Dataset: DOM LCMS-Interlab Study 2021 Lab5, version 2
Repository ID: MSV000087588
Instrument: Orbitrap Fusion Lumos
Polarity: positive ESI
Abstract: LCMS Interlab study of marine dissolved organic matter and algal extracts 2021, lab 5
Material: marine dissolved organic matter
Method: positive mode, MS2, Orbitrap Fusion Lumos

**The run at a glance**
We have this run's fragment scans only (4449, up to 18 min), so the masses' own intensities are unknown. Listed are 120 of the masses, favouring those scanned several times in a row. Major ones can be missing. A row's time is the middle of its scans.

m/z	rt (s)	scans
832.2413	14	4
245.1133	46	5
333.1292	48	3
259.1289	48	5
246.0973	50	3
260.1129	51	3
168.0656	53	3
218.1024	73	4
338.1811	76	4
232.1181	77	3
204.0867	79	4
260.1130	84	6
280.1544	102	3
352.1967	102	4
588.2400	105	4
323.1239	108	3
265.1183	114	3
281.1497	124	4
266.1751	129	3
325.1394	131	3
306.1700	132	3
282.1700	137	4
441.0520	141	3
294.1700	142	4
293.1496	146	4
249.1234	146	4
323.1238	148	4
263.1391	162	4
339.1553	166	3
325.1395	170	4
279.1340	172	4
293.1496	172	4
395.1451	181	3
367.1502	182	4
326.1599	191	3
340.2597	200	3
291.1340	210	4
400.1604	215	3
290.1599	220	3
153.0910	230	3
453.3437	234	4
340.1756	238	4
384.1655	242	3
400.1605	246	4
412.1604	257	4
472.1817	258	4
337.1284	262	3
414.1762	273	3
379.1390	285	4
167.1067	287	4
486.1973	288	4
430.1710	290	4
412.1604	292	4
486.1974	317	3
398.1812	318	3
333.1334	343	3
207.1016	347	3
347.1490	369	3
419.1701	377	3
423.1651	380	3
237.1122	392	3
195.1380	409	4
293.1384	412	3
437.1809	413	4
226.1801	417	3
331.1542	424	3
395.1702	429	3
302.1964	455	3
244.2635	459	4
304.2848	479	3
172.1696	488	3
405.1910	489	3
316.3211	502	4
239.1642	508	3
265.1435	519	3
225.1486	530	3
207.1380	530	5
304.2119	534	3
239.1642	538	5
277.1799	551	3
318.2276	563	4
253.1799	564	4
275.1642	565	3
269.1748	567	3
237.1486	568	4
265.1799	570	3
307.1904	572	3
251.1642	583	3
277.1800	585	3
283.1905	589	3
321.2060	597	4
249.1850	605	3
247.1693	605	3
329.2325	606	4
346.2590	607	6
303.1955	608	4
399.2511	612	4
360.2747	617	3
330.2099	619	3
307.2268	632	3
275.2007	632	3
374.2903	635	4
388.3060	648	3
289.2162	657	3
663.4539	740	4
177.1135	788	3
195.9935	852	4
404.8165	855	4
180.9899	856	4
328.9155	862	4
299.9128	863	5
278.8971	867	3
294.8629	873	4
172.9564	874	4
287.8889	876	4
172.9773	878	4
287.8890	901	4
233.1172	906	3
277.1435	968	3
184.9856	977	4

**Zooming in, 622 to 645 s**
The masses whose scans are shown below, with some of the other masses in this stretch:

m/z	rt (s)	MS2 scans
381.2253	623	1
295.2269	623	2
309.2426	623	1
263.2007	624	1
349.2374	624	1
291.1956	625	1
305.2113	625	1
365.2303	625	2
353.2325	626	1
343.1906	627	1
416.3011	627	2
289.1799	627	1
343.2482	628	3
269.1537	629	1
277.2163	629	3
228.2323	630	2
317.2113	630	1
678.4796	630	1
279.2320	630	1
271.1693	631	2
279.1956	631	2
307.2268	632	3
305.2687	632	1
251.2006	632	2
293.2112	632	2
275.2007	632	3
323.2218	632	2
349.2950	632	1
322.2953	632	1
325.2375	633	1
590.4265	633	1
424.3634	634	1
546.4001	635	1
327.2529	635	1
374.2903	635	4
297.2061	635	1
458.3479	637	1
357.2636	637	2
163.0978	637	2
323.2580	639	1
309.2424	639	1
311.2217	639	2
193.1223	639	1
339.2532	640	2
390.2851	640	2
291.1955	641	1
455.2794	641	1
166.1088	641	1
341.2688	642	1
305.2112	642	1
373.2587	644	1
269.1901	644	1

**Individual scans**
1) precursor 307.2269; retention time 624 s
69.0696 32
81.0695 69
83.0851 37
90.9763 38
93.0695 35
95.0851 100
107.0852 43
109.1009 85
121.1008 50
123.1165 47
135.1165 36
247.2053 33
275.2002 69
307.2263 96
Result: The ion is C19H31O3+. Estimated probability 1.00.
Fragment ions:
- m/z 307.2263 C19H31O3+ precursor
- m/z 275.2002 C18H27O2+ (CH4O lost)
- m/z 247.2053 C17H27O+ (C2H4O2 lost)
- m/z 135.1165 C10H15+
- m/z 123.1165 C9H15+
- m/z 121.1008 C9H13+
- m/z 109.1009 C8H13+
- m/z 107.0852 C8H11+
- m/z 95.0851 C7H11+
- m/z 93.0695 C7H9+
- m/z 83.0851 C6H11+
- m/z 81.0695 C6H9+
- m/z 69.0696 C5H9+

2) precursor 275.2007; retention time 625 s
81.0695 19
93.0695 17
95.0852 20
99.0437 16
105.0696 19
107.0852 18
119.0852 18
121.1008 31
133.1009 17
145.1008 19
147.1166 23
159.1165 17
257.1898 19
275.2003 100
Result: The ion is C18H27O2+. Estimated probability 1.00.
Fragment ions:
- m/z 275.2003 C18H27O2+ precursor
- m/z 257.1898 C18H25O+ (H2O lost)
- m/z 159.1165 C12H15+
- m/z 147.1166 C11H15+
- m/z 145.1008 C11H13+
- m/z 133.1009 C10H13+
- m/z 121.1008 C9H13+
- m/z 119.0852 C9H11+
- m/z 107.0852 C8H11+
- m/z 105.0696 C8H9+
- m/z 99.0437 C5H7O2+
- m/z 95.0852 C7H11+
- m/z 93.0695 C7H9+
- m/z 81.0695 C6H9+

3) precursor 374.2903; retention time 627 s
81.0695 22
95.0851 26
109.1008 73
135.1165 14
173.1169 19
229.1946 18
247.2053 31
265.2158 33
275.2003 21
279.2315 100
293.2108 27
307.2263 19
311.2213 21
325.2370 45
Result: C20H40NO5+; most likely C20H36O5 as [M+NH4]+. No structure assigned. Estimated probability 0.95.
Fragment ions:
- m/z 325.2370 C19H33O4+
- m/z 311.2213 C18H31O4+
- m/z 307.2263 C19H31O3+
- m/z 293.2108 C18H29O3+
- m/z 279.2315 C18H31O2+
- m/z 275.2003 C18H27O2+
- m/z 265.2158 C17H29O2+
- m/z 247.2053 C17H27O+
- m/z 229.1946 C17H25+
- m/z 173.1169 C9H17O3+
- m/z 135.1165 C10H15+
- m/z 109.1008 C8H13+
- m/z 95.0851 C7H11+
- m/z 81.0695 C6H9+

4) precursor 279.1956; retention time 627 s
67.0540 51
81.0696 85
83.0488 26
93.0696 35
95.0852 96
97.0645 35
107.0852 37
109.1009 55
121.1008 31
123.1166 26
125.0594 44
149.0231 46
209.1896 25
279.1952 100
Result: Level 3: related to the [M+H]+ ion of b-Caryophyllene oxide, C=C1CCC2OC2(C)CCC2C1CC2(C)C, with +C2H2O2 (+58.0055 Da). Formula C17H26O3, [M+H]+. The formula is firmer than the structure.
Fragment ions:
- m/z 279.1952 C17H27O3+ precursor
- m/z 125.0594 C7H9O2+
- m/z 123.1166 C9H15+
- m/z 121.1008 C9H13+
- m/z 109.1009 C8H13+
- m/z 107.0852 C8H11+
- m/z 97.0645 C6H9O+
- m/z 95.0852 C7H11+
- m/z 93.0696 C7H9+
- m/z 83.0488 C5H7O+
- m/z 81.0696 C6H9+
- m/z 67.0540 C5H7+

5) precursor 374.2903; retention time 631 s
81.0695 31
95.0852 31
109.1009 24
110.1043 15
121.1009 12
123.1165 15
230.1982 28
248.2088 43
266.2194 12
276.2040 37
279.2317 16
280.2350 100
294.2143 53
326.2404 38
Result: C20H40NO5+; most likely C20H36O5 as [M+NH4]+. No structure assigned. Some main peaks are unassigned, so the spectrum may be mixed.

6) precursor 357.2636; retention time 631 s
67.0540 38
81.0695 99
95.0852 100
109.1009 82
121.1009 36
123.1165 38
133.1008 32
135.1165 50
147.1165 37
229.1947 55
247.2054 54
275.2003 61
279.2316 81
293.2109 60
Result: Appears at about the same time as scan 3, and together they fit one molecule, C20H36O5, as [M+NH4]+ there and [M+H]+ here. That would make the ion C20H37O5+.
Fragment ions:
- m/z 293.2109 C18H29O3+
- m/z 279.2316 C18H31O2+ (C2H6O3 lost)
- m/z 275.2003 C18H27O2+
- m/z 247.2054 C17H27O+
- m/z 229.1947 C17H25+
- m/z 147.1165 C11H15+
- m/z 135.1165 C10H15+
- m/z 133.1008 C10H13+
- m/z 123.1165 C9H15+
- m/z 121.1009 C9H13+
- m/z 109.1009 C8H13+
- m/z 95.0852 C7H11+
- m/z 81.0695 C6H9+
- m/z 67.0540 C5H7+

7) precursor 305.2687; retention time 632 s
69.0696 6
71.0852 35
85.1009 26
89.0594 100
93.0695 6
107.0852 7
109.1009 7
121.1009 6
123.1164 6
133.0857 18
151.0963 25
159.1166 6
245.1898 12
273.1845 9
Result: Tentatively 2-[2-(2-undecoxyethoxy)ethoxy]ethanol, CCCCCCCCCCCOCCOCCOCCO or a related isomer (C17H36O4, [M+H]+). Estimated probability 0.59.
Fragment ions:
- m/z 151.0963 C6H15O4+
- m/z 123.1164 C9H15+
- m/z 121.1009 C9H13+
- m/z 109.1009 C8H13+
- m/z 107.0852 C8H11+
- m/z 93.0695 C7H9+
- m/z 85.1009 C6H13+
- m/z 71.0852 C5H11+
- m/z 69.0696 C5H9+

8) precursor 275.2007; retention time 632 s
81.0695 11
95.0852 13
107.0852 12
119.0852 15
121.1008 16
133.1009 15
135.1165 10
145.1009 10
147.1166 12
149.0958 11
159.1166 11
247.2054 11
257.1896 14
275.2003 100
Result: The ion is C18H27O2+. Estimated probability 1.00. Likely class: Fatty Acyls.
Fragment ions:
- m/z 275.2003 C18H27O2+ precursor
- m/z 257.1896 C18H25O+ (H2O lost)
- m/z 247.2054 C17H27O+ (CO lost)
- m/z 159.1166 C12H15+
- m/z 149.0958 C10H13O+
- m/z 147.1166 C11H15+
- m/z 145.1009 C11H13+
- m/z 135.1165 C10H15+
- m/z 133.1009 C10H13+
- m/z 121.1008 C9H13+
- m/z 119.0852 C9H11+
- m/z 107.0852 C8H11+
- m/z 95.0852 C7H11+
- m/z 81.0695 C6H9+

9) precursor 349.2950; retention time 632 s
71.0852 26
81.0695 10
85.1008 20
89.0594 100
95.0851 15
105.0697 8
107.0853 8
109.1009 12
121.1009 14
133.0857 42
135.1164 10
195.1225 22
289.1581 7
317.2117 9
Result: Tentatively 2-[2-[2-(2-undecoxyethoxy)ethoxy]ethoxy]ethanol, CCCCCCCCCCCOCCOCCOCCOCCO or a related isomer (C19H40O5, [M+H]+). Estimated probability 0.51.
Fragment ions:
- m/z 195.1225 C8H19O5+
- m/z 135.1164 C10H15+
- m/z 121.1009 C9H13+
- m/z 109.1009 C8H13+
- m/z 107.0853 C8H11+
- m/z 105.0697 C8H9+
- m/z 95.0851 C7H11+
- m/z 85.1008 C6H13+
- m/z 81.0695 C6H9+
- m/z 71.0852 C5H11+

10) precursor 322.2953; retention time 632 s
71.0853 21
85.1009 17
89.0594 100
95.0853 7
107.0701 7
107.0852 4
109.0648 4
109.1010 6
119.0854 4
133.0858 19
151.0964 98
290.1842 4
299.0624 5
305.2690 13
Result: Comes out with scan 7, and the two masses fit one molecule, C17H36O4, as [M+H]+ there and [M+NH4]+ here. Tentatively 2-[2-(2-undecoxyethoxy)ethoxy]ethanol, CCCCCCCCCCCOCCOCCOCCO or a related isomer (C17H36O4, [M+NH4]+). Estimated probability 0.66. Likely class: Organooxygen compounds.
Fragment ions:
- m/z 305.2690 C17H37O4+ (NH3 lost)
- m/z 151.0964 C6H15O4+
- m/z 119.0854 C9H11+
- m/z 109.1010 C8H13+
- m/z 109.0648 C7H9O+
- m/z 107.0852 C8H11+
- m/z 107.0701 C4H11O3+
- m/z 95.0853 C7H11+
- m/z 85.1009 C6H13+
- m/z 71.0853 C5H11+

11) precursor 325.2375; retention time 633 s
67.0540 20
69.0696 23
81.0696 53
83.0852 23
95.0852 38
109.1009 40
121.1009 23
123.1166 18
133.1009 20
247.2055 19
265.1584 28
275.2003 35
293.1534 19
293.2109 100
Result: The ion is C19H33O4+. A better scan would help confirm this. Estimated probability 0.97.
Fragment ions:
- m/z 293.2109 C18H29O3+ (CH4O lost)
- m/z 275.2003 C18H27O2+
- m/z 247.2055 C17H27O+ (C2H6O3 lost)
- m/z 133.1009 C10H13+
- m/z 123.1166 C9H15+
- m/z 121.1009 C9H13+
- m/z 109.1009 C8H13+
- m/z 95.0852 C7H11+
- m/z 83.0852 C6H11+
- m/z 81.0696 C6H9+
- m/z 69.0696 C5H9+
- m/z 67.0540 C5H7+

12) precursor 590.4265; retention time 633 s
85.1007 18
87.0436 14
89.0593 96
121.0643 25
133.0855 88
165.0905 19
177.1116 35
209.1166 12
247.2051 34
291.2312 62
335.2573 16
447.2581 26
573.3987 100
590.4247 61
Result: Tentatively CCCCCCCCCc1ccc(OCCOCCOCCOCCOCCOCCOCCOCCO)cc1 or a related isomer (C31H56O9, [M+NH4]+). Estimated probability 0.52. Likely class: Phenol ethers.
Fragment ions:
- m/z 590.4247 C31H60NO9+ precursor
- m/z 573.3987 C31H57O9+ (NH3 lost)
- m/z 447.2581 C22H39O9+
- m/z 291.2312 C19H31O2+
- m/z 247.2051 C17H27O+
- m/z 209.1166 C12H17O3+
- m/z 165.0905 C10H13O2+
- m/z 121.0643 C8H9O+
- m/z 87.0436 C4H7O2+
- m/z 85.1007 C6H13+
Candidates for C31H56O9 [M+NH4]+, with the chance of each:
- CCCCCCCCCc1ccc(OCCOCCOCCOCCOCCOCCOCCOCCO)cc1 30%
- CCCCCCC(C)(C)c1ccc(OCCOCCOCCOCCOCCOCCOCCOCCO)cc1 20%
- not listed 50%

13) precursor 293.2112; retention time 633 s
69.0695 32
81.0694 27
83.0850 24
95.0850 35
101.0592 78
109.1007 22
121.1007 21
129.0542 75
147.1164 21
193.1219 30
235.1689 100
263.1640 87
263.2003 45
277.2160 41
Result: The ion is C18H29O3+. Estimated probability 1.00.
Fragment ions:
- m/z 263.2003 C17H27O2+ (CH2O lost)
- m/z 263.1640 C16H23O3+ (C2H6 lost)
- m/z 235.1689 C15H23O2+ (C3H6O lost)
- m/z 193.1219 C12H17O2+
- m/z 147.1164 C11H15+
- m/z 129.0542 C6H9O3+
- m/z 121.1007 C9H13+
- m/z 109.1007 C8H13+
- m/z 101.0592 C5H9O2+
- m/z 95.0850 C7H11+
- m/z 83.0850 C6H11+
- m/z 81.0694 C6H9+
- m/z 69.0695 C5H9+

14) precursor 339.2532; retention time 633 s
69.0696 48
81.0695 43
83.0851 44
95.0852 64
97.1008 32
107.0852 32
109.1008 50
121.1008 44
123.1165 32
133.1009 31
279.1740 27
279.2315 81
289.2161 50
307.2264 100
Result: The ion is C20H35O4+. Estimated probability 1.00.
Fragment ions:
- m/z 307.2264 C19H31O3+ (CH4O lost)
- m/z 289.2161 C19H29O2+
- m/z 279.2315 C18H31O2+ (C2H4O2 lost)
- m/z 133.1009 C10H13+
- m/z 123.1165 C9H15+
- m/z 121.1008 C9H13+
- m/z 109.1008 C8H13+
- m/z 107.0852 C8H11+
- m/z 97.1008 C7H13+
- m/z 95.0852 C7H11+
- m/z 83.0851 C6H11+
- m/z 81.0695 C6H9+
- m/z 69.0696 C5H9+

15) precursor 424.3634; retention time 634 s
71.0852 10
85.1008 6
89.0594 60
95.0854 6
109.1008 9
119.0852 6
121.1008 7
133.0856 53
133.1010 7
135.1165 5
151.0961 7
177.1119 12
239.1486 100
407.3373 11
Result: Tentatively Laureth-5, CCCCCCCCCCCCOCCOCCOCCOCCOCCO or a related isomer (C22H46O6, [M+NH4]+). Estimated probability 0.64. Likely class: Organooxygen compounds.
Fragment ions:
- m/z 239.1486 C10H23O6+
- m/z 151.0961 C6H15O4+
- m/z 135.1165 C10H15+
- m/z 133.1010 C10H13+
- m/z 121.1008 C9H13+
- m/z 119.0852 C9H11+
- m/z 109.1008 C8H13+
- m/z 95.0854 C7H11+
- m/z 85.1008 C6H13+
- m/z 71.0852 C5H11+

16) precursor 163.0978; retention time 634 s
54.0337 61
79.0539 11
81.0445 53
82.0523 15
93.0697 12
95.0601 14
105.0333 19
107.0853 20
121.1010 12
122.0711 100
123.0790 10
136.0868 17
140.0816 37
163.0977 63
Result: The ion is C8H11N4+. Estimated probability 1.00.
Fragment ions:
- m/z 163.0977 C8H11N4+ precursor
- m/z 136.0868 C7H10N3+ (HCN lost)
- m/z 123.0790 C6H9N3+•
- m/z 122.0711 C6H8N3+ (C2H3N lost)
- m/z 95.0601 C5H7N2+ (C3H4N2 lost)
- m/z 81.0445 C4H5N2+ (C4H6N2 lost)
- m/z 79.0539 C6H7+ (C2H4N4 lost)
- m/z 54.0337 C3H4N+

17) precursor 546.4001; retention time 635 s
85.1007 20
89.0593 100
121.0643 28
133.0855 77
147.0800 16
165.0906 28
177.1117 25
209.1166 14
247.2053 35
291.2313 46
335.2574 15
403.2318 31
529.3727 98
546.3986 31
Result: Tentatively CCCCCCCCCc1ccc(OCCOCCOCCOCCOCCOCCOCCO)cc1 or a related isomer (C29H52O8, [M+NH4]+). Estimated probability 0.52. Likely class: Benzene and substituted derivatives.
Fragment ions:
- m/z 546.3986 C29H56NO8+ precursor
- m/z 529.3727 C29H53O8+ (NH3 lost)
- m/z 403.2318 C20H35O8+
- m/z 291.2313 C19H31O2+
- m/z 247.2053 C17H27O+
- m/z 209.1166 C12H17O3+
- m/z 165.0906 C10H13O2+
- m/z 147.0800 C10H11O+
- m/z 121.0643 C8H9O+
- m/z 85.1007 C6H13+
Candidates for C29H52O8 [M+NH4]+, with the chance of each:
- CCCCCCCCCc1ccc(OCCOCCOCCOCCOCCOCCOCCO)cc1 22%
- CCCCCCC(C)(C)c1ccc(OCCOCCOCCOCCOCCOCCOCCO)cc1 18%
- not listed 60%

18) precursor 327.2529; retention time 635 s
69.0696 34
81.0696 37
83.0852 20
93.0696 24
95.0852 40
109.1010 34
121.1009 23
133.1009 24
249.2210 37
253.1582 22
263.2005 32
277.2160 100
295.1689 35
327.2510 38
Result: The ion is C19H35O4+. Estimated probability 1.00.
Fragment ions:
- m/z 327.2510 C19H35O4+ precursor
- m/z 277.2160 C18H29O2+
- m/z 263.2005 C17H27O2+
- m/z 249.2210 C17H29O+ (C2H6O3 lost)
- m/z 133.1009 C10H13+
- m/z 121.1009 C9H13+
- m/z 109.1010 C8H13+
- m/z 95.0852 C7H11+
- m/z 93.0696 C7H9+
- m/z 83.0852 C6H11+
- m/z 81.0696 C6H9+
- m/z 69.0696 C5H9+

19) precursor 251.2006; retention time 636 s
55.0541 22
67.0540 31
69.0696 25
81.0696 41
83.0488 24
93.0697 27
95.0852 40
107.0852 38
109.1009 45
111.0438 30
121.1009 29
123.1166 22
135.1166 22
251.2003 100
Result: The ion is C16H27O2+. Estimated probability 1.00.
Fragment ions:
- m/z 251.2003 C16H27O2+ precursor
- m/z 135.1166 C10H15+
- m/z 123.1166 C9H15+
- m/z 121.1009 C9H13+
- m/z 111.0438 C6H7O2+
- m/z 109.1009 C8H13+
- m/z 107.0852 C8H11+
- m/z 95.0852 C7H11+
- m/z 93.0697 C7H9+
- m/z 83.0488 C5H7O+
- m/z 81.0696 C6H9+
- m/z 69.0696 C5H9+
- m/z 67.0540 C5H7+
- m/z 55.0541 C4H7+

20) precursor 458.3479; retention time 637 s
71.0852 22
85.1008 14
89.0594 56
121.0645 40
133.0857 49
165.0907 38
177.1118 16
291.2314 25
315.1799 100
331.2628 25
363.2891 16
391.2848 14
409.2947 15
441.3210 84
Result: C25H48NO6+; most likely C25H44O6 as [M+NH4]+. No structure assigned. Estimated probability 0.94.
Fragment ions:
- m/z 441.3210 C25H45O6+ (NH3 lost)
- m/z 409.2947 C24H41O5+
- m/z 363.2891 C23H39O3+
- m/z 331.2628 C22H35O2+
- m/z 315.1799 C16H27O6+
- m/z 165.0907 C10H13O2+
- m/z 121.0645 C8H9O+
- m/z 85.1008 C6H13+
- m/z 71.0852 C5H11+
Candidates for C25H44O6 [M+NH4]+, with the chance of each:
- CCCCCCC(C)(C)c1ccc(OCCOCCOCCOCCOCCO)cc1 28%
- CCCCCCCCCc1ccc(OCCOCCOCCOCCOCCO)cc1 14%
- not listed 58%

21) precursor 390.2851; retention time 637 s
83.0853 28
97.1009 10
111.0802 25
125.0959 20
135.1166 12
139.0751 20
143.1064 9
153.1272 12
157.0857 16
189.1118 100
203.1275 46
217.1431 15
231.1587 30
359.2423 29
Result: C20H40NO6+; most likely C20H36O6 as [M+NH4]+. No structure assigned. Estimated probability 0.90.
Fragment ions:
- m/z 359.2423 C19H35O6+ (CH5N lost)
- m/z 231.1587 C12H23O4+
- m/z 217.1431 C11H21O4+
- m/z 203.1275 C10H19O4+
- m/z 189.1118 C9H17O4+
- m/z 157.0857 C8H13O3+
- m/z 153.1272 C10H17O+
- m/z 143.1064 C8H15O2+
- m/z 139.0751 C8H11O2+
- m/z 135.1166 C10H15+
- m/z 125.0959 C8H13O+
- m/z 111.0802 C7H11O+
- m/z 97.1009 C7H13+
- m/z 83.0853 C6H11+

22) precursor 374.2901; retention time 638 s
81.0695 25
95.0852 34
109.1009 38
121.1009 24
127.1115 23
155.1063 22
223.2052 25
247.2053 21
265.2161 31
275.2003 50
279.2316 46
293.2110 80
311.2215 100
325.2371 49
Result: The ion is C20H40NO5+. Estimated probability 1.00.
Fragment ions:
- m/z 325.2371 C19H33O4+
- m/z 311.2215 C18H31O4+
- m/z 293.2110 C18H29O3+
- m/z 279.2316 C18H31O2+
- m/z 275.2003 C18H27O2+
- m/z 265.2161 C17H29O2+
- m/z 247.2053 C17H27O+
- m/z 223.2052 C15H27O+
- m/z 155.1063 C9H15O2+
- m/z 127.1115 C8H15O+
- m/z 121.1009 C9H13+
- m/z 109.1009 C8H13+
- m/z 95.0852 C7H11+
- m/z 81.0695 C6H9+

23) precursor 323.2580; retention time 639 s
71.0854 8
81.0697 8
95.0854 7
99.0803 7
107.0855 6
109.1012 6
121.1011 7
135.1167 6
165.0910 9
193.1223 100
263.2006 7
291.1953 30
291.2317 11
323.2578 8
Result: The ion is C20H35O3+. Estimated probability 1.00.
Fragment ions:
- m/z 323.2578 C20H35O3+ precursor
- m/z 291.2317 C19H31O2+ (CH4O lost)
- m/z 263.2006 C17H27O2+ (C3H8O lost)
- m/z 193.1223 C12H17O2+
- m/z 165.0910 C10H13O2+
- m/z 135.1167 C10H15+
- m/z 121.1011 C9H13+
- m/z 109.1012 C8H13+
- m/z 107.0855 C8H11+
- m/z 99.0803 C6H11O+
- m/z 95.0854 C7H11+
- m/z 81.0697 C6H9+
- m/z 71.0854 C5H11+

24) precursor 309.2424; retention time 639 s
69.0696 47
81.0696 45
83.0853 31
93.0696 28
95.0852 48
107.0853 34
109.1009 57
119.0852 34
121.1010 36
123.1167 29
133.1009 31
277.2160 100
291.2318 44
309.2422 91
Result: The ion is C19H33O3+. Estimated probability 0.99. Likely class: Fatty Acyls.
Fragment ions:
- m/z 309.2422 C19H33O3+ precursor
- m/z 291.2318 C19H31O2+ (H2O lost)
- m/z 277.2160 C18H29O2+ (CH4O lost)
- m/z 133.1009 C10H13+
- m/z 123.1167 C9H15+
- m/z 121.1010 C9H13+
- m/z 119.0852 C9H11+
- m/z 109.1009 C8H13+
- m/z 107.0853 C8H11+
- m/z 95.0852 C7H11+
- m/z 93.0696 C7H9+
- m/z 83.0853 C6H11+
- m/z 81.0696 C6H9+
- m/z 69.0696 C5H9+

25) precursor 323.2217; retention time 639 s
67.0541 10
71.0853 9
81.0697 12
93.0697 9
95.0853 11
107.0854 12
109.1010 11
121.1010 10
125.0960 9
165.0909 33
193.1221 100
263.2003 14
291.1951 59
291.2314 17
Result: C19H31O4+; most likely C19H30O4 as [M+H]+. No structure assigned. Estimated probability 0.94.
Fragment ions:
- m/z 291.1951 C18H27O3+ (CH4O lost)
- m/z 263.2003 C17H27O2+ (C2H4O2 lost)
- m/z 193.1221 C12H17O2+
- m/z 165.0909 C10H13O2+
- m/z 125.0960 C8H13O+
- m/z 121.1010 C9H13+
- m/z 109.1010 C8H13+
- m/z 107.0854 C8H11+
- m/z 95.0853 C7H11+
- m/z 93.0697 C7H9+
- m/z 81.0697 C6H9+
- m/z 71.0853 C5H11+
- m/z 67.0541 C5H7+

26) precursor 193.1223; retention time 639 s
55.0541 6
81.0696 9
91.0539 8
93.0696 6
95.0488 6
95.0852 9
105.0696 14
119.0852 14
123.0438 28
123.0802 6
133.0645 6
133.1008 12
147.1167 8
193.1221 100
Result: The ion is C12H17O2+. Estimated probability 1.00.
Fragment ions:
- m/z 193.1221 C12H17O2+ precursor
- m/z 147.1167 C11H15+ (CH2O2 lost)
- m/z 133.1008 C10H13+ (C2H4O2 lost)
- m/z 133.0645 C9H9O+ (C3H8O lost)
- m/z 123.0802 C8H11O+ (C4H6O lost)
- m/z 123.0438 C7H7O2+ (C5H10 lost)
- m/z 119.0852 C9H11+ (C3H6O2 lost)
- m/z 105.0696 C8H9+ (C4H8O2 lost)
- m/z 95.0852 C7H11+ (C5H6O2 lost)
- m/z 95.0488 C6H7O+ (C6H10O lost)
- m/z 93.0696 C7H9+
- m/z 91.0539 C7H7+
- m/z 81.0696 C6H9+
- m/z 55.0541 C4H7+

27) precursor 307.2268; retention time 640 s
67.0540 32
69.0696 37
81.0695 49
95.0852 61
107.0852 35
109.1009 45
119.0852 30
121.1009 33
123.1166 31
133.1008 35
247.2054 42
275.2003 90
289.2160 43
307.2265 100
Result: The ion is C19H31O3+. Estimated probability 1.00.
Fragment ions:
- m/z 307.2265 C19H31O3+ precursor
- m/z 289.2160 C19H29O2+ (H2O lost)
- m/z 275.2003 C18H27O2+ (CH4O lost)
- m/z 247.2054 C17H27O+ (C2H4O2 lost)
- m/z 133.1008 C10H13+
- m/z 123.1166 C9H15+
- m/z 121.1009 C9H13+
- m/z 119.0852 C9H11+
- m/z 109.1009 C8H13+
- m/z 107.0852 C8H11+
- m/z 95.0852 C7H11+
- m/z 81.0695 C6H9+
- m/z 69.0696 C5H9+
- m/z 67.0540 C5H7+

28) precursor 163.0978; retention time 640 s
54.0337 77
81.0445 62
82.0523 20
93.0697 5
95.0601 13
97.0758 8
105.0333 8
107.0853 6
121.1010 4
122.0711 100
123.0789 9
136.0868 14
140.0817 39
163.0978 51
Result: The ion is C8H11N4+. Estimated probability 1.00.
Fragment ions:
- m/z 163.0978 C8H11N4+ precursor
- m/z 136.0868 C7H10N3+ (HCN lost)
- m/z 122.0711 C6H8N3+ (C2H3N lost)
- m/z 97.0758 C5H9N2+ (C3H2N2 lost)
- m/z 95.0601 C5H7N2+ (C3H4N2 lost)
- m/z 81.0445 C4H5N2+ (C4H6N2 lost)
- m/z 54.0337 C3H4N+

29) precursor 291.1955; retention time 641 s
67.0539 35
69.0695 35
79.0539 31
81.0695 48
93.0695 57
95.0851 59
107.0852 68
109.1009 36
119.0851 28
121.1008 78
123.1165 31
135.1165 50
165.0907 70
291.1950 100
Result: The ion is C18H27O3+. A better scan would help confirm this. Estimated probability 0.97.
Fragment ions:
- m/z 291.1950 C18H27O3+ precursor
- m/z 165.0907 C10H13O2+
- m/z 135.1165 C10H15+
- m/z 123.1165 C9H15+
- m/z 121.1008 C9H13+
- m/z 119.0851 C9H11+
- m/z 109.1009 C8H13+
- m/z 107.0852 C8H11+
- m/z 95.0851 C7H11+
- m/z 93.0695 C7H9+
- m/z 81.0695 C6H9+
- m/z 79.0539 C6H7+
- m/z 69.0695 C5H9+
- m/z 67.0539 C5H7+

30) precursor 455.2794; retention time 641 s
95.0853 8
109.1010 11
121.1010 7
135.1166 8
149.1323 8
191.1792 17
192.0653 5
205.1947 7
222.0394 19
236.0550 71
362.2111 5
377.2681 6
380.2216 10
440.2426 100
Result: Ion formula probably C28H39O5+. The call may need more than this one scan. Some main peaks are unassigned, so the spectrum may be mixed.

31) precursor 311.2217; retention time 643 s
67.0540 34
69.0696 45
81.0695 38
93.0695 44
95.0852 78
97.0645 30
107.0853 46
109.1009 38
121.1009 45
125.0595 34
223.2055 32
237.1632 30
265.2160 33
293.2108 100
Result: The ion is C18H31O4+. Estimated probability 0.99.
Fragment ions:
- m/z 293.2108 C18H29O3+ (H2O lost)
- m/z 265.2160 C17H29O2+ (CH2O2 lost)
- m/z 223.2055 C15H27O+ (C3H4O3 lost)
- m/z 125.0595 C7H9O2+
- m/z 121.1009 C9H13+
- m/z 109.1009 C8H13+
- m/z 107.0853 C8H11+
- m/z 97.0645 C6H9O+
- m/z 95.0852 C7H11+
- m/z 93.0695 C7H9+
- m/z 81.0695 C6H9+
- m/z 69.0696 C5H9+
- m/z 67.0540 C5H7+

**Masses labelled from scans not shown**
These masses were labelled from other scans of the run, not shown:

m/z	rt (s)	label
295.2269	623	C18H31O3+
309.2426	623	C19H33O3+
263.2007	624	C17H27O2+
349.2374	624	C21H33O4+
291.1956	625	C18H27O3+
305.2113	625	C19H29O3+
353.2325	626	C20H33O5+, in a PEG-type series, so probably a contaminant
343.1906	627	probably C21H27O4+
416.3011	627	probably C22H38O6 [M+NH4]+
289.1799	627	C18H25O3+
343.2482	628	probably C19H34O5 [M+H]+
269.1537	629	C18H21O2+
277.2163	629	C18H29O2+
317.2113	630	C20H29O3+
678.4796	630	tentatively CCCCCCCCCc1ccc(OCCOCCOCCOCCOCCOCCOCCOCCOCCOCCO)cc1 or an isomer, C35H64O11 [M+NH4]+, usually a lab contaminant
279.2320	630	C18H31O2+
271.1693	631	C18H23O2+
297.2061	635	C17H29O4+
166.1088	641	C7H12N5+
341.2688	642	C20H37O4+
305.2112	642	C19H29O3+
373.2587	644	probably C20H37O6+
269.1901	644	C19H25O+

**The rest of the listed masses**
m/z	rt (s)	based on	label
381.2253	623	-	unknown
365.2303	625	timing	probably [M+Na]+ of the molecule that gives 343.2482 (C19H34O5)
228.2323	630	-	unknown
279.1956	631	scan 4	probably C17H26O3 [M+H]+
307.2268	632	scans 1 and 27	C19H31O3+
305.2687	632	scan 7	tentatively 2-[2-(2-undecoxyethoxy)ethoxy]ethanol or an isomer, C17H36O4 [M+H]+, usually a lab contaminant
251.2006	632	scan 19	C16H27O2+
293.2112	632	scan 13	C18H29O3+
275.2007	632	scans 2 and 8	C18H27O2+
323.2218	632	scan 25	probably C19H30O4 [M+H]+
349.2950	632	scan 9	tentatively 2-[2-[2-(2-undecoxyethoxy)ethoxy]ethoxy]ethanol or an isomer, C19H40O5 [M+H]+, usually a lab contaminant
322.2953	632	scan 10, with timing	probably [M+NH4]+ of the molecule that gives 305.2687 (tentatively 2-[2-(2-undecoxyethoxy)ethoxy]ethanol or an isomer), usually a lab contaminant
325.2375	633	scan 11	probably C19H33O4+
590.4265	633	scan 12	tentatively CCCCCCCCCc1ccc(OCCOCCOCCOCCOCCOCCOCCOCCO)cc1 or an isomer, C31H56O9 [M+NH4]+, usually a lab contaminant
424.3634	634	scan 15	tentatively Laureth-5 or an isomer, C22H46O6 [M+NH4]+, usually a lab contaminant
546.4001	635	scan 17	tentatively CCCCCCCCCc1ccc(OCCOCCOCCOCCOCCOCCOCCO)cc1 or an isomer, C29H52O8 [M+NH4]+, usually a lab contaminant
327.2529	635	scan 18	C19H35O4+
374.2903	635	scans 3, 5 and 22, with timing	probably [M+NH4]+ of the molecule that gives 357.2636 (C20H36O5)
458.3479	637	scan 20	probably C25H44O6 [M+NH4]+
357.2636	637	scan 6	probably C20H36O5 [M+H]+
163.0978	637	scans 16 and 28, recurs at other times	C8H11N4+ (perhaps background, or a peak's tail)
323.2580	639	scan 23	C20H35O3+
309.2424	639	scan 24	C19H33O3+
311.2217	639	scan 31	C18H31O4+
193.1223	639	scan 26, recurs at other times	C12H17O2+ (perhaps background, or a peak's tail)
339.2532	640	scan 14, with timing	probably [M+H-H2O]+ of the molecule that gives 357.2636 (C20H36O5)
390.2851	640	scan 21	probably C20H36O6 [M+NH4]+
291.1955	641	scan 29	probably C18H27O3+
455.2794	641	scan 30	tentatively C28H39O5+ (the spectrum may be mixed)

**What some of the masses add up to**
- At 628 s, 2 masses probably come from one molecule, C19H34O5: 343.2482 [M+H]+ and 365.2303 [M+Na]+.
- At 632 s, 2 masses probably come from one molecule, tentatively 2-[2-(2-undecoxyethoxy)ethoxy]ethanol or an isomer (C17H36O4), usually a lab contaminant: 305.2687 [M+H]+ and 322.2953 [M+NH4]+.
- At 637 s, 3 masses probably come from one molecule, C20H36O5: 357.2636 [M+H]+, 374.2903 [M+NH4]+ and 339.2532 [M+H-H2O]+.